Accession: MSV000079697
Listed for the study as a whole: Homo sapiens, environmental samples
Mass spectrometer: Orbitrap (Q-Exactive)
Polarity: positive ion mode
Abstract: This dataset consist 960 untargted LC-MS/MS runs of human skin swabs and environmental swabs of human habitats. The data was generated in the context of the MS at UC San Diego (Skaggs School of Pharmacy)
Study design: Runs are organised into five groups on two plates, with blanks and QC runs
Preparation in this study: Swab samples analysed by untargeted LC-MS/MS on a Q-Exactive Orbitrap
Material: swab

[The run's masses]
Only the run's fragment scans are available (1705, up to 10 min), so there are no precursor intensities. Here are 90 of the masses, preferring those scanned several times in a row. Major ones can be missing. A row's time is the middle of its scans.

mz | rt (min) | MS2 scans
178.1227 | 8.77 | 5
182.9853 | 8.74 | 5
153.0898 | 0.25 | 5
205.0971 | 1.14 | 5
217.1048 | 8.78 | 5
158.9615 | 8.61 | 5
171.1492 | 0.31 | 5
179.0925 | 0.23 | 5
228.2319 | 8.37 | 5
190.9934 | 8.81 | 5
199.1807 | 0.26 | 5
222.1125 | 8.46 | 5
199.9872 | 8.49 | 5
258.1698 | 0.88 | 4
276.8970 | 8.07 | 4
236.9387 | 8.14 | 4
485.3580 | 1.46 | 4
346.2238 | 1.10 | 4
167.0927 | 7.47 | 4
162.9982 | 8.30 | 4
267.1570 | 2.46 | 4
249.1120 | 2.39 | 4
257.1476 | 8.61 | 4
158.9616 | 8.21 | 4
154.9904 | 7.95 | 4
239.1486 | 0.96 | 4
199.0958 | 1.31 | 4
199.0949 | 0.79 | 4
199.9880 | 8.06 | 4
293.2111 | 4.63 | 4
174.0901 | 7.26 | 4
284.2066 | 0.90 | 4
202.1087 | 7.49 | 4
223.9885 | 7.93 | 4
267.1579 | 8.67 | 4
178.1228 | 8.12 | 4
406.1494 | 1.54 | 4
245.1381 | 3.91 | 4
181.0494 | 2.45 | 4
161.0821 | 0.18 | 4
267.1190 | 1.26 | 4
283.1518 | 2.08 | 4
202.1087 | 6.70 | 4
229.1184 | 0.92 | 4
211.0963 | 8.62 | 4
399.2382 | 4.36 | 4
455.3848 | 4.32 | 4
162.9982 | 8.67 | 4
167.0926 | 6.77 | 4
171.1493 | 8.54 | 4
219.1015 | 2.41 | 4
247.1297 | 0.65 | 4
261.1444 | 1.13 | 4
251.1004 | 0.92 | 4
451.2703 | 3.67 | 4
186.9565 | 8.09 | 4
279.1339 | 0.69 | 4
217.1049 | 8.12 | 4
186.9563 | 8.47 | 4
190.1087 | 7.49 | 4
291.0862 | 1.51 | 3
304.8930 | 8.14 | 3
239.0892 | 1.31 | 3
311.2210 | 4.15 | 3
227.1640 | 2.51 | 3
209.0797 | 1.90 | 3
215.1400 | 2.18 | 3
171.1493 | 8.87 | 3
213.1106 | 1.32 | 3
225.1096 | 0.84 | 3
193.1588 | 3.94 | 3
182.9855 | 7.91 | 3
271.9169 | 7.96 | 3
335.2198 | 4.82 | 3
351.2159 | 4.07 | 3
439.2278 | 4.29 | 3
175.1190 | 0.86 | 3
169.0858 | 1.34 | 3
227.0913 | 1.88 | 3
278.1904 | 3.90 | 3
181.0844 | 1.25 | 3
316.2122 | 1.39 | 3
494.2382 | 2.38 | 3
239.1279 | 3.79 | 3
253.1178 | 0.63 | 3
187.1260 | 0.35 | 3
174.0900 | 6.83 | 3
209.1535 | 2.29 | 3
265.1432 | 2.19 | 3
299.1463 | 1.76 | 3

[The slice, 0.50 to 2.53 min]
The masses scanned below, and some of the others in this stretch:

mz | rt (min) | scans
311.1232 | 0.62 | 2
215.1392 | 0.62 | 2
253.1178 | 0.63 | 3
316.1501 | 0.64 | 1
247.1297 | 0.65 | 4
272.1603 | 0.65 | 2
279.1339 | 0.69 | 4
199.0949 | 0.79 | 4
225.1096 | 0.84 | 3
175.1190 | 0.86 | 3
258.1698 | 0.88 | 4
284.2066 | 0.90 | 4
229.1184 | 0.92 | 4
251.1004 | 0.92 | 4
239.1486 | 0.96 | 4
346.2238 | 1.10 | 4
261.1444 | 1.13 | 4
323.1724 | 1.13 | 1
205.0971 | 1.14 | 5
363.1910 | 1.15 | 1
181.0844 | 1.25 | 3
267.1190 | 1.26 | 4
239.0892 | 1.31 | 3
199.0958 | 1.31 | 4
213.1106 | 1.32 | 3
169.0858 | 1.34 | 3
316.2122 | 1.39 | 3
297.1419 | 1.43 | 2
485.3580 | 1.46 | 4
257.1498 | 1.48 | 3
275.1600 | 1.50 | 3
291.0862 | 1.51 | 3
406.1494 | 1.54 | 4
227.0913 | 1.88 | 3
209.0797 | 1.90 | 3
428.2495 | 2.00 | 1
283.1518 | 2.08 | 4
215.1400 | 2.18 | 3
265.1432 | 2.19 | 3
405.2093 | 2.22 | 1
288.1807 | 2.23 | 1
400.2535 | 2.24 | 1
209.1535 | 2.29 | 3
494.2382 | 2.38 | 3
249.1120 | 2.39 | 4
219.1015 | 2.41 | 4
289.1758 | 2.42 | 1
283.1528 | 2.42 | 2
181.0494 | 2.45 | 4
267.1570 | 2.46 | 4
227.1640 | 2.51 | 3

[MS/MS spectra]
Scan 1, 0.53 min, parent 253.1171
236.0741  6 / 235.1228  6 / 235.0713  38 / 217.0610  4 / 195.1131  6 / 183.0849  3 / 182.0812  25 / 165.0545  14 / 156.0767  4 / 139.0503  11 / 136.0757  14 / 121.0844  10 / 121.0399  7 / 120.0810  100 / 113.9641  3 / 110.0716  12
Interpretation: Tentative composition C12H17N2O4+. A better scan would help confirm this. (p = 0.78).
Peak formulas, by exact mass: 195.1131 C10H15N2O2+ (C2H2O2 lost); 182.0812 C9H12NO3+ (C3H5NO lost); 165.0545 C9H9O3+ (C3H8N2O lost); 139.0503 C6H7N2O2+; 136.0757 C8H10NO+; 121.0399 C6H5N2O+; 120.0810 C8H10N+

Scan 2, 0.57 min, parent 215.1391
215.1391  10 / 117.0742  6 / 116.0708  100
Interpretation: Tentative composition C10H19N2O3+. (p = 0.65).
Peak formulas, by exact mass: 215.1391 precursor; 116.0708 C5H10NO2+ (C5H9NO lost)

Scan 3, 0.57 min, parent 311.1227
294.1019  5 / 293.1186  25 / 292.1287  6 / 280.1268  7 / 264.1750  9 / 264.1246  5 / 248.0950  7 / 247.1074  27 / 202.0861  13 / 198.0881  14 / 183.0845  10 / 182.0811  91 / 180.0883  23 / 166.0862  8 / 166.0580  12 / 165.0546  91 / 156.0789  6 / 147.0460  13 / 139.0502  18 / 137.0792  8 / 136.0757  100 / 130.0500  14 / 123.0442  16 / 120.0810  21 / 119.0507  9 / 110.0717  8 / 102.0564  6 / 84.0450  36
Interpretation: Likely Glutamyltyrosine, NC(CCC(=O)NC(Cc1ccc(O)cc1)C(=O)O)C(=O)O (C14H18N2O6, [M+H]+). (p = 0.88).
Peak formulas, by exact mass: 247.1074 C13H15N2O3+ (CH2O2 + H2O lost); 202.0861 C12H12NO2+; 198.0881 C10H14O4+•; 182.0811 C9H12NO3+ (piece *NC(Cc1ccc(O)cc1)C(=O)O); 166.0862 C9H12NO2+; 165.0546 C9H9O3+ (piece *C(Cc1ccc(O)cc1)C(=O)O); 139.0502 C6H7N2O2+; 136.0757 C8H10NO+ tyrosine immonium; 130.0500 C5H8NO3+ (piece *C(=O)CCC(N)C(=O)O); 123.0442 C7H7O2+; 120.0810 C8H10N+ phenylalanine immonium; 84.0450 C4H6NO+
Possible structures for C14H18N2O6 [M+H]+ (probability): Glutamyltyrosine, NC(CCC(=O)NC(Cc1ccc(O)cc1)C(=O)O)C(=O)O: 0.88; other: 0.12

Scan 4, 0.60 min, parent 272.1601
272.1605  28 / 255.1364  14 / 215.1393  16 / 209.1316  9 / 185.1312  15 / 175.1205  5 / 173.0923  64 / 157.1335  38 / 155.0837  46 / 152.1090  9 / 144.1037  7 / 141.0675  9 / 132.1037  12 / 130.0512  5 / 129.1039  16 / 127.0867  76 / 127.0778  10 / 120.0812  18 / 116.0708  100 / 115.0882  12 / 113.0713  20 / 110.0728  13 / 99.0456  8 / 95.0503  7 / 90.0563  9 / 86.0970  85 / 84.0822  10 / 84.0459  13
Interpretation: C12H22N3O4+; most likely C12H21N3O4 as [M+H]+. No structure assigned. (p = 0.94).
Peak formulas, by exact mass: 272.1605 precursor; 215.1393 C10H19N2O3+ (C2H3NO lost); 173.0923 C7H13N2O3+ (C5H9NO lost); 157.1335 C8H17N2O+; 127.0867 C6H11N2O+; 120.0812 C8H10N+; 116.0708 C5H10NO2+; 113.0713 C5H9N2O+; 86.0970 C5H12N+

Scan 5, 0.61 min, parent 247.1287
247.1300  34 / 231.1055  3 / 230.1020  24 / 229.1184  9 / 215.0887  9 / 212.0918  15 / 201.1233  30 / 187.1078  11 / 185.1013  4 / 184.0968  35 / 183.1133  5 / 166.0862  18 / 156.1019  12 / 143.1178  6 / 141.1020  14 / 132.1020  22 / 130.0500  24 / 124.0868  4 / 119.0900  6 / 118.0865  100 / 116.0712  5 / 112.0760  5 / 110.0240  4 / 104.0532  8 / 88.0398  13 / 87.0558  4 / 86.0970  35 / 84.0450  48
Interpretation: C10H19N2O5+; most likely C10H18N2O5 as [M+H]+. No structure assigned. A better scan would help confirm this. (p = 0.91).
Peak formulas, by exact mass: 247.1300 precursor; 230.1020 C10H16NO5+ (NH3 lost); 229.1184 C10H17N2O4+ (H2O lost); 212.0918 C10H14NO4+ (H2O + NH3 lost); 201.1233 C9H17N2O3+ (CH2O2 lost); 187.1078 C8H15N2O3+ (C2H4O2 lost); 184.0968 C9H14NO3+ (CH5NO2 lost); 183.1133 C9H15N2O2+ (CH2O2 + H2O lost); 166.0862 C9H12NO2+; 156.1019 C8H14NO2+ (C2H5NO3 lost); 143.1178 C7H15N2O+; 141.1020 C7H13N2O+; 132.1020 C6H14NO2+; 130.0500 C5H8NO3+; 118.0865 C5H12NO2+; 116.0712 C5H10NO2+; 112.0760 C6H10NO+; 110.0240 C5H4NO2+; 88.0398 C3H6NO2+; 87.0558 C3H7N2O+; 86.0970 C5H12N+; 84.0450 C4H6NO+
Possible structures for C10H18N2O5 [M+H]+ (probability): gamma-glutamylvaline, CC(C)C(NC(=O)CCC(N)C(=O)O)C(=O)O: 0.07; 2-amino-5-[[(1S)-1-carboxybutyl]amino]-5-oxopentanoic acid, CCCC(NC(=O)CCC(N)C(=O)O)C(=O)O: 0.05; other: 0.88

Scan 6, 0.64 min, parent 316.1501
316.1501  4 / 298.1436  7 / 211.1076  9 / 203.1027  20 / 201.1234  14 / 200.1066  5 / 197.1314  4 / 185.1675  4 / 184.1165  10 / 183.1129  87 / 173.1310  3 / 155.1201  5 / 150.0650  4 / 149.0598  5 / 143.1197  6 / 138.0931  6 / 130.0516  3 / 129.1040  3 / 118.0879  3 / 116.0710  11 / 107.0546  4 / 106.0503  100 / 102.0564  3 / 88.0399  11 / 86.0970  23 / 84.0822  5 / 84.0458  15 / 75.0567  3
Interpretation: Composition C13H22N3O6+; not identified further. (p = 0.93).
Peak formulas, by exact mass: 316.1501 precursor; 211.1076 C10H15N2O3+; 203.1027 C8H15N2O4+; 201.1234 C9H17N2O3+; 183.1129 C9H15N2O2+; 149.0598 C9H9O2+; 116.0710 C5H10NO2+; 106.0503 C3H8NO3+; 88.0399 C3H6NO2+; 86.0970 C5H12N+

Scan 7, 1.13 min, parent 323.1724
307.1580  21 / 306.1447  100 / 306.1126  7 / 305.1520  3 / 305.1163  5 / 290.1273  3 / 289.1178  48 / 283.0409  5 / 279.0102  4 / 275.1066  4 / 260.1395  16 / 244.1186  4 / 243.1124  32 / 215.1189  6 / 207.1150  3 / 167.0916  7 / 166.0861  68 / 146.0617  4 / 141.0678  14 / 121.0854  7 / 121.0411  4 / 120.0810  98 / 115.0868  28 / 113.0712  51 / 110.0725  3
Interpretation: C15H23N4O4+; most likely C15H22N4O4 as [M+H]+. No structure assigned. (p = 0.90).
Peak formulas, by exact mass: 306.1447 C15H20N3O4+ (NH3 lost); 260.1395 C14H18N3O2+ (CH5NO2 lost); 243.1124 C14H15N2O2+; 215.1189 C13H15N2O+; 166.0861 C9H12NO2+; 120.0810 C8H10N+; 115.0868 C5H11N2O+; 113.0712 C5H9N2O+
Possible structures for C15H22N4O4 [M+H]+ (probability): NC(=O)NCCCC(N)C(=O)NC(Cc1ccccc1)C(=O)O (in silico): 0.21; other: 0.79

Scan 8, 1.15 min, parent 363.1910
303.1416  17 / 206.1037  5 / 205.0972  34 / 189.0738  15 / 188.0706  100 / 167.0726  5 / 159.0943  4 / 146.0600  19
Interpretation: Tentative composition C19H27N2O5+. (p = 0.73).
Peak formulas, by exact mass: 205.0972 C11H13N2O2+; 188.0706 C11H10NO2+; 146.0600 C9H8NO+

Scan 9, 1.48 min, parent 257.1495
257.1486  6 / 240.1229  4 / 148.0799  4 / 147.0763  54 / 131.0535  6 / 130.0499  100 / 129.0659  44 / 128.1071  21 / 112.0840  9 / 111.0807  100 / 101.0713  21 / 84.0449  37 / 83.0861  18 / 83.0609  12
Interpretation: Composition C12H21N2O4+; not identified further. (p = 1.00).
Peak formulas, by exact mass: 257.1486 precursor; 147.0763 C5H11N2O3+; 130.0499 C5H8NO3+; 129.0659 C5H9N2O2+; 128.1071 C7H14NO+; 111.0807 C7H11O+; 101.0713 C4H9N2O+; 84.0449 C4H6NO+; 83.0861 C6H11+; 83.0609 C4H7N2+

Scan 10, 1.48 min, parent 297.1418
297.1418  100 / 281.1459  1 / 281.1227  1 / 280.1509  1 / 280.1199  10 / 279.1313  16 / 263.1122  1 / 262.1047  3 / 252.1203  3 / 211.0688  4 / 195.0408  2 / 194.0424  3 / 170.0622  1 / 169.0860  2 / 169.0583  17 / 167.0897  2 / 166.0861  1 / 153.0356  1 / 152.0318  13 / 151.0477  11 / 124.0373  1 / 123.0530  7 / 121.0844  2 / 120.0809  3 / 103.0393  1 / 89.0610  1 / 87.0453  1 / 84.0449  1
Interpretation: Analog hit: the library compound | CCCC(=O)NC(CCC(N)=O)C(=O)O | [M+Na]+ | delta +58.0419 | +C3H6O. So [M+Na]+ of C12H22N2O5. Treat the relationship as a lead only.
Peak formulas, by exact mass: 297.1418 precursor; 279.1313 C12H20N2NaO4+ (H2O lost); 252.1203 C11H19NNaO4+ (CH3NO lost); 169.0583 C5H10N2NaO3+; 152.0318 C5H7NNaO3+; 151.0477 C5H8N2NaO2+; 124.0373 C4H7NNaO2+; 123.0530 C4H8N2NaO+

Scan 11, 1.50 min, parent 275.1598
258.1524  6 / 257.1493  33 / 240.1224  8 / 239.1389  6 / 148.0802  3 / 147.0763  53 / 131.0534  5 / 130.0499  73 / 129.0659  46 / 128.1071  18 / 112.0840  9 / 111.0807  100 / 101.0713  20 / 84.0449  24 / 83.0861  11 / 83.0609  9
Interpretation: Elutes with scan 10, and together they fit one molecule, C12H22N2O5, as [M+Na]+ there and [M+H]+ here. So this ion is probably C12H23N2O5+.
Peak formulas, by exact mass: 257.1493 C12H21N2O4+ (H2O lost); 240.1224 C12H18NO4+ (H2O + NH3 lost); 239.1389 C12H19N2O3+ (2 H2O lost); 147.0763 C5H11N2O3+; 130.0499 C5H8NO3+; 129.0659 C5H9N2O2+; 128.1071 C7H14NO+; 111.0807 C7H11O+; 101.0713 C4H9N2O+; 84.0449 C4H6NO+; 83.0861 C6H11+; 83.0609 C4H7N2+

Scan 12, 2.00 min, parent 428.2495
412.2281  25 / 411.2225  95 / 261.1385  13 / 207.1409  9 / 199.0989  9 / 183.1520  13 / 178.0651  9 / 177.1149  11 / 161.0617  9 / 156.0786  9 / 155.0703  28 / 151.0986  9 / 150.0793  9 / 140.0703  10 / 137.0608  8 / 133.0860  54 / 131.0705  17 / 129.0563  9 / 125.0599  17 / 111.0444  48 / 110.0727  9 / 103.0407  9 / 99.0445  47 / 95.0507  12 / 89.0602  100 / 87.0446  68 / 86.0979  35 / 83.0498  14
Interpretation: C18H38NO10+; most likely C18H34O10 as [M+NH4]+. No structure assigned. (p = 0.95).
Peak formulas, by exact mass: 411.2225 C18H35O10+ (NH3 lost); 178.0651 C13H8N+; 177.1149 C11H15NO+•; 155.0703 C8H11O3+; 137.0608 C8H9O2+; 133.0860 C6H13O3+; 131.0705 C6H11O3+; 125.0599 C7H9O2+; 111.0444 C6H7O2+; 99.0445 C5H7O2+; 89.0602 C4H9O2+; 87.0446 C4H7O2+; 83.0498 C5H7O+

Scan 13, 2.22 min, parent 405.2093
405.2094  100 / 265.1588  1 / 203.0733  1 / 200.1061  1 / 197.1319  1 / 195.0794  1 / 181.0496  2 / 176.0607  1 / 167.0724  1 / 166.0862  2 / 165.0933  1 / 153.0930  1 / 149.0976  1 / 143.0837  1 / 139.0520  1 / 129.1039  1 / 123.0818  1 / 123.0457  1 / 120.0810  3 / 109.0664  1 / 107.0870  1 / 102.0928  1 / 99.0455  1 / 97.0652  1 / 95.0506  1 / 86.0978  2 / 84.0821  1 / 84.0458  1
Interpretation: By mass alone: 120.0810 C8H10N+, 97.0652 C6H9O+.

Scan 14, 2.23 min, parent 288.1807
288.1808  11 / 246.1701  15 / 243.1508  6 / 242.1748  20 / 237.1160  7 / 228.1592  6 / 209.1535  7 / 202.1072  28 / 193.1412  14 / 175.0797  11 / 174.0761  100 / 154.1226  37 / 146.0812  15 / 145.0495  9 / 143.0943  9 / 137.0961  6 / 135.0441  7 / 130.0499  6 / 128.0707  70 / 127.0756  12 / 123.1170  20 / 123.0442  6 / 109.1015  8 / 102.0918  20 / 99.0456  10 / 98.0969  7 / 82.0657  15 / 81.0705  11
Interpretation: C14H26NO5+; most likely C14H25NO5 as [M+H]+. No structure assigned. (p = 0.79).
Peak formulas, by exact mass: 288.1808 precursor; 246.1701 C12H24NO4+ (C2H2O lost); 242.1748 C13H24NO3+ (CH2O2 lost); 228.1592 C12H22NO3+ (C2H4O2 lost); 209.1535 C13H21O2+ (CH5NO3 lost); 202.1072 C9H16NO4+ (C5H10O lost); 174.0761 C7H12NO4+; 154.1226 C9H16NO+; 146.0812 C6H12NO3+; 145.0495 C6H9O4+; 137.0961 C9H13O+; 135.0441 C8H7O2+; 130.0499 C5H8NO3+; 128.0707 C6H10NO2+; 127.0756 C7H11O2+; 123.1170 C9H15+; 123.0442 C7H7O2+; 109.1015 C8H13+; 102.0918 C5H12NO+; 98.0969 C6H12N+; 82.0657 C5H8N+; 81.0705 C6H9+

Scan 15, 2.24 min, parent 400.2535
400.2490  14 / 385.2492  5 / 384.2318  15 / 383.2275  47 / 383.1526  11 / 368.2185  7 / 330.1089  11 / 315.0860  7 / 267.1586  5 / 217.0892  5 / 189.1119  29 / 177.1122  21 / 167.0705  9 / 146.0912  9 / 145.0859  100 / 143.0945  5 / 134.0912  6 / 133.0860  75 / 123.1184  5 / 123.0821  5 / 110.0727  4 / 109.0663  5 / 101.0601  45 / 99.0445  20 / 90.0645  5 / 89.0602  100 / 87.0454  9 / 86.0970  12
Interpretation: C17H38NO9+; most likely C17H34O9 as [M+NH4]+. No structure assigned. (p = 0.96).
Peak formulas, by exact mass: 383.2275 C17H35O9+ (NH3 lost); 267.1586 C15H23O4+; 189.1119 C9H17O4+; 177.1122 C8H17O4+; 167.0705 C9H11O3+; 145.0859 C7H13O3+; 133.0860 C6H13O3+; 101.0601 C5H9O2+; 99.0445 C5H7O2+; 89.0602 C4H9O2+
Possible structures for C17H34O9 [M+NH4]+ (probability): CCOC(=O)CCOCCOCCOCCOCCOCCOCCO: 0.24; OCCOCCOCCOCCOCCOCCOCC1COCCO1 (in silico): 0.05; other: 0.71

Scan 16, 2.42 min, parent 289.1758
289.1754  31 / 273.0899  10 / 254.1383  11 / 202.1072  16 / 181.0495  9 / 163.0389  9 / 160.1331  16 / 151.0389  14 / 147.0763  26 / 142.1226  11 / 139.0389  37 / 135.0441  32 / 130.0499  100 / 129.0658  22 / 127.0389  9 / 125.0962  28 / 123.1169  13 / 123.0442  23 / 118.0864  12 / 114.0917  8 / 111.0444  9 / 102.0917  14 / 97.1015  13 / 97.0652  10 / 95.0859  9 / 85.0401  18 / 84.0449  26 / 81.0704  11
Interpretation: C13H25N2O5+; most likely C13H24N2O5 as [M+H]+. No structure assigned. (p = 0.97). Class: Carboxylic acids and derivatives.
Peak formulas, by exact mass: 289.1754 precursor; 254.1383 C13H20NO4+ (H2O + NH3 lost); 202.1072 C9H16NO4+ (C4H9NO lost); 160.1331 C8H18NO2+; 151.0389 C8H7O3+; 147.0763 C5H11N2O3+; 142.1226 C8H16NO+; 139.0389 C7H7O3+; 135.0441 C8H7O2+; 130.0499 C5H8NO3+; 129.0658 C5H9N2O2+; 127.0389 C6H7O3+; 125.0962 C8H13O+; 123.1169 C9H15+; 123.0442 C7H7O2+; 118.0864 C5H12NO2+; 114.0917 C6H12NO+; 111.0444 C6H7O2+; 102.0917 C5H12NO+; 97.1015 C7H13+; 97.0652 C6H9O+; 95.0859 C7H11+; 85.0401 C3H5N2O+; 84.0449 C4H6NO+; 81.0704 C6H9+
Possible structures for C13H24N2O5 [M+H]+ (probability): 5-amino-2-(3-hydroxyoctanoylamino)-5-oxopentanoic acid, CCCCCC(O)CC(=O)NC(CCC(N)=O)C(=O)O (in silico): 0.13; other: 0.87

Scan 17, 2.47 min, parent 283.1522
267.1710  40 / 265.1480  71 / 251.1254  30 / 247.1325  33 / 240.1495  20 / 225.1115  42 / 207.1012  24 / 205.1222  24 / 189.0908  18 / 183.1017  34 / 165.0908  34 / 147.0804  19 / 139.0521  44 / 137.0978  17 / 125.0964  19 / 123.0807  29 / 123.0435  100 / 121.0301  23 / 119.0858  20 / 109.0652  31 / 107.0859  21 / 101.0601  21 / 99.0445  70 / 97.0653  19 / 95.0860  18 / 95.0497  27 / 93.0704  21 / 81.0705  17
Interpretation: Losses from the precursor: CH4O to 251.1254, 2 H2O to 247.1325. By mass alone: 125.0964 C8H13O+, 119.0858 C9H11+, 107.0859 C8H11+, 101.0601 C5H9O2+, 99.0445 C5H7O2+, 97.0653 C6H9O+, 95.0860 C7H11+, 93.0704 C7H9+, 81.0705 C6H9+.

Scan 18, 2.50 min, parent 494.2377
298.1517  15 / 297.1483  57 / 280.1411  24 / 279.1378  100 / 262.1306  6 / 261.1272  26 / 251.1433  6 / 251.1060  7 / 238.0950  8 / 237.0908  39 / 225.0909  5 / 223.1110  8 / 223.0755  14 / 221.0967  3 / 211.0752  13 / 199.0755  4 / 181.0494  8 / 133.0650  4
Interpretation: Composition C25H36NO9+; not identified further. (p = 1.00).
Peak formulas, by exact mass: 297.1483 C19H21O3+; 261.1272 C19H17O+; 251.1433 C18H19O+; 237.0908 C16H13O2+; 225.0909 C15H13O2+; 223.0755 C15H11O2+; 211.0752 C14H11O2+; 181.0494 C9H9O4+

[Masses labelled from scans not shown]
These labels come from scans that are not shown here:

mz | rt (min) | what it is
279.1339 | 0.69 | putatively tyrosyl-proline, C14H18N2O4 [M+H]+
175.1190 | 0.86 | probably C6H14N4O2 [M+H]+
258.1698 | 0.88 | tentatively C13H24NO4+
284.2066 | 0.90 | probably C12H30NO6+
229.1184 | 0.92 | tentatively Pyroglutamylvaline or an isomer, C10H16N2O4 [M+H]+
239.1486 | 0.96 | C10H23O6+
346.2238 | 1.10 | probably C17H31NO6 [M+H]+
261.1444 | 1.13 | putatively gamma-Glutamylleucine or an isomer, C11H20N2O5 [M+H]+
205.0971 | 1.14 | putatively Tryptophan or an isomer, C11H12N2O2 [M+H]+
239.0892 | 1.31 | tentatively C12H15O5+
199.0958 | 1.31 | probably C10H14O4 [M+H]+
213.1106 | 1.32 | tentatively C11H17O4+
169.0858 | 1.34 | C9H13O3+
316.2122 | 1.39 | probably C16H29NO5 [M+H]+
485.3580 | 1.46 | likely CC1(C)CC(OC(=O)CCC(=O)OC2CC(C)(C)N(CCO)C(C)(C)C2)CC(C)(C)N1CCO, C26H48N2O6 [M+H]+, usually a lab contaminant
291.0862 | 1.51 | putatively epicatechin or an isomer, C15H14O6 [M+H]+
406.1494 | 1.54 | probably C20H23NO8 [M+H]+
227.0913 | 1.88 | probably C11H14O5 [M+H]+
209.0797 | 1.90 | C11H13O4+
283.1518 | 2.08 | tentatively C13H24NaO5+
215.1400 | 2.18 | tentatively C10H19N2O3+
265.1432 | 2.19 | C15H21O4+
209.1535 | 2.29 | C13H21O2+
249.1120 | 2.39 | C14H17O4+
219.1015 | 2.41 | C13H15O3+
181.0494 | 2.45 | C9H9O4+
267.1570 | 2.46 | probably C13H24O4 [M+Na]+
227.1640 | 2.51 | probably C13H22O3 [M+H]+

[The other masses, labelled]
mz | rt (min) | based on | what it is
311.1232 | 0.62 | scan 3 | likely Glutamyltyrosine, C14H18N2O6 [M+H]+
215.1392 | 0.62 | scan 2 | tentatively C10H19N2O3+
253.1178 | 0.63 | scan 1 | tentatively C12H17N2O4+
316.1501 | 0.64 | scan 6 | C13H22N3O6+
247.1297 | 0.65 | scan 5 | probably C10H18N2O5 [M+H]+
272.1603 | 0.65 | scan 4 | probably C12H21N3O4 [M+H]+
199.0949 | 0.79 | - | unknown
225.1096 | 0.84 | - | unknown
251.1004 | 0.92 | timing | probably [M+Na]+ of the molecule that gives 229.1184 (tentatively Pyroglutamylvaline or an isomer)
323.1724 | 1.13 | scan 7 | probably C15H22N4O4 [M+H]+
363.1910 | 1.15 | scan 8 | tentatively C19H27N2O5+
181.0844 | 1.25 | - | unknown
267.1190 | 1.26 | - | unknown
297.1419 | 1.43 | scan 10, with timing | probably [M+Na]+ of the molecule that gives 275.1600 (C12H22N2O5)
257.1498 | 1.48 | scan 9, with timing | probably [M+H-H2O]+ of the molecule that gives 275.1600 (C12H22N2O5)
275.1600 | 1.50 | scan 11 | probably C12H22N2O5 [M+H]+
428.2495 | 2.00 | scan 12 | probably C18H34O10 [M+NH4]+, in a PEG-type series, so probably a contaminant
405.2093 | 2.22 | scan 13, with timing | probably [M+Na]+ of the molecule that gives 400.2535 (C17H34O9)
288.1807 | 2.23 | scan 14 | probably C14H25NO5 [M+H]+
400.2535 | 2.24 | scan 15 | probably C17H34O9 [M+NH4]+
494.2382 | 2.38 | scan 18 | C25H36NO9+
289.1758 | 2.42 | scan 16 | probably C13H24N2O5 [M+H]+
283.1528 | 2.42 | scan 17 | unknown

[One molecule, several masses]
- At 0.92 min, 2 masses probably come from one molecule, tentatively Pyroglutamylvaline or an isomer (C10H16N2O4): 229.1184 [M+H]+ and 251.1004 [M+Na]+.
- At 1.50 min, 3 masses probably come from one molecule, C12H22N2O5: 275.1600 [M+H]+, 297.1419 [M+Na]+ and 257.1498 [M+H-H2O]+.
- At 2.24 min, 2 masses probably come from one molecule, C17H34O9: 400.2535 [M+NH4]+ and 405.2093 [M+Na]+.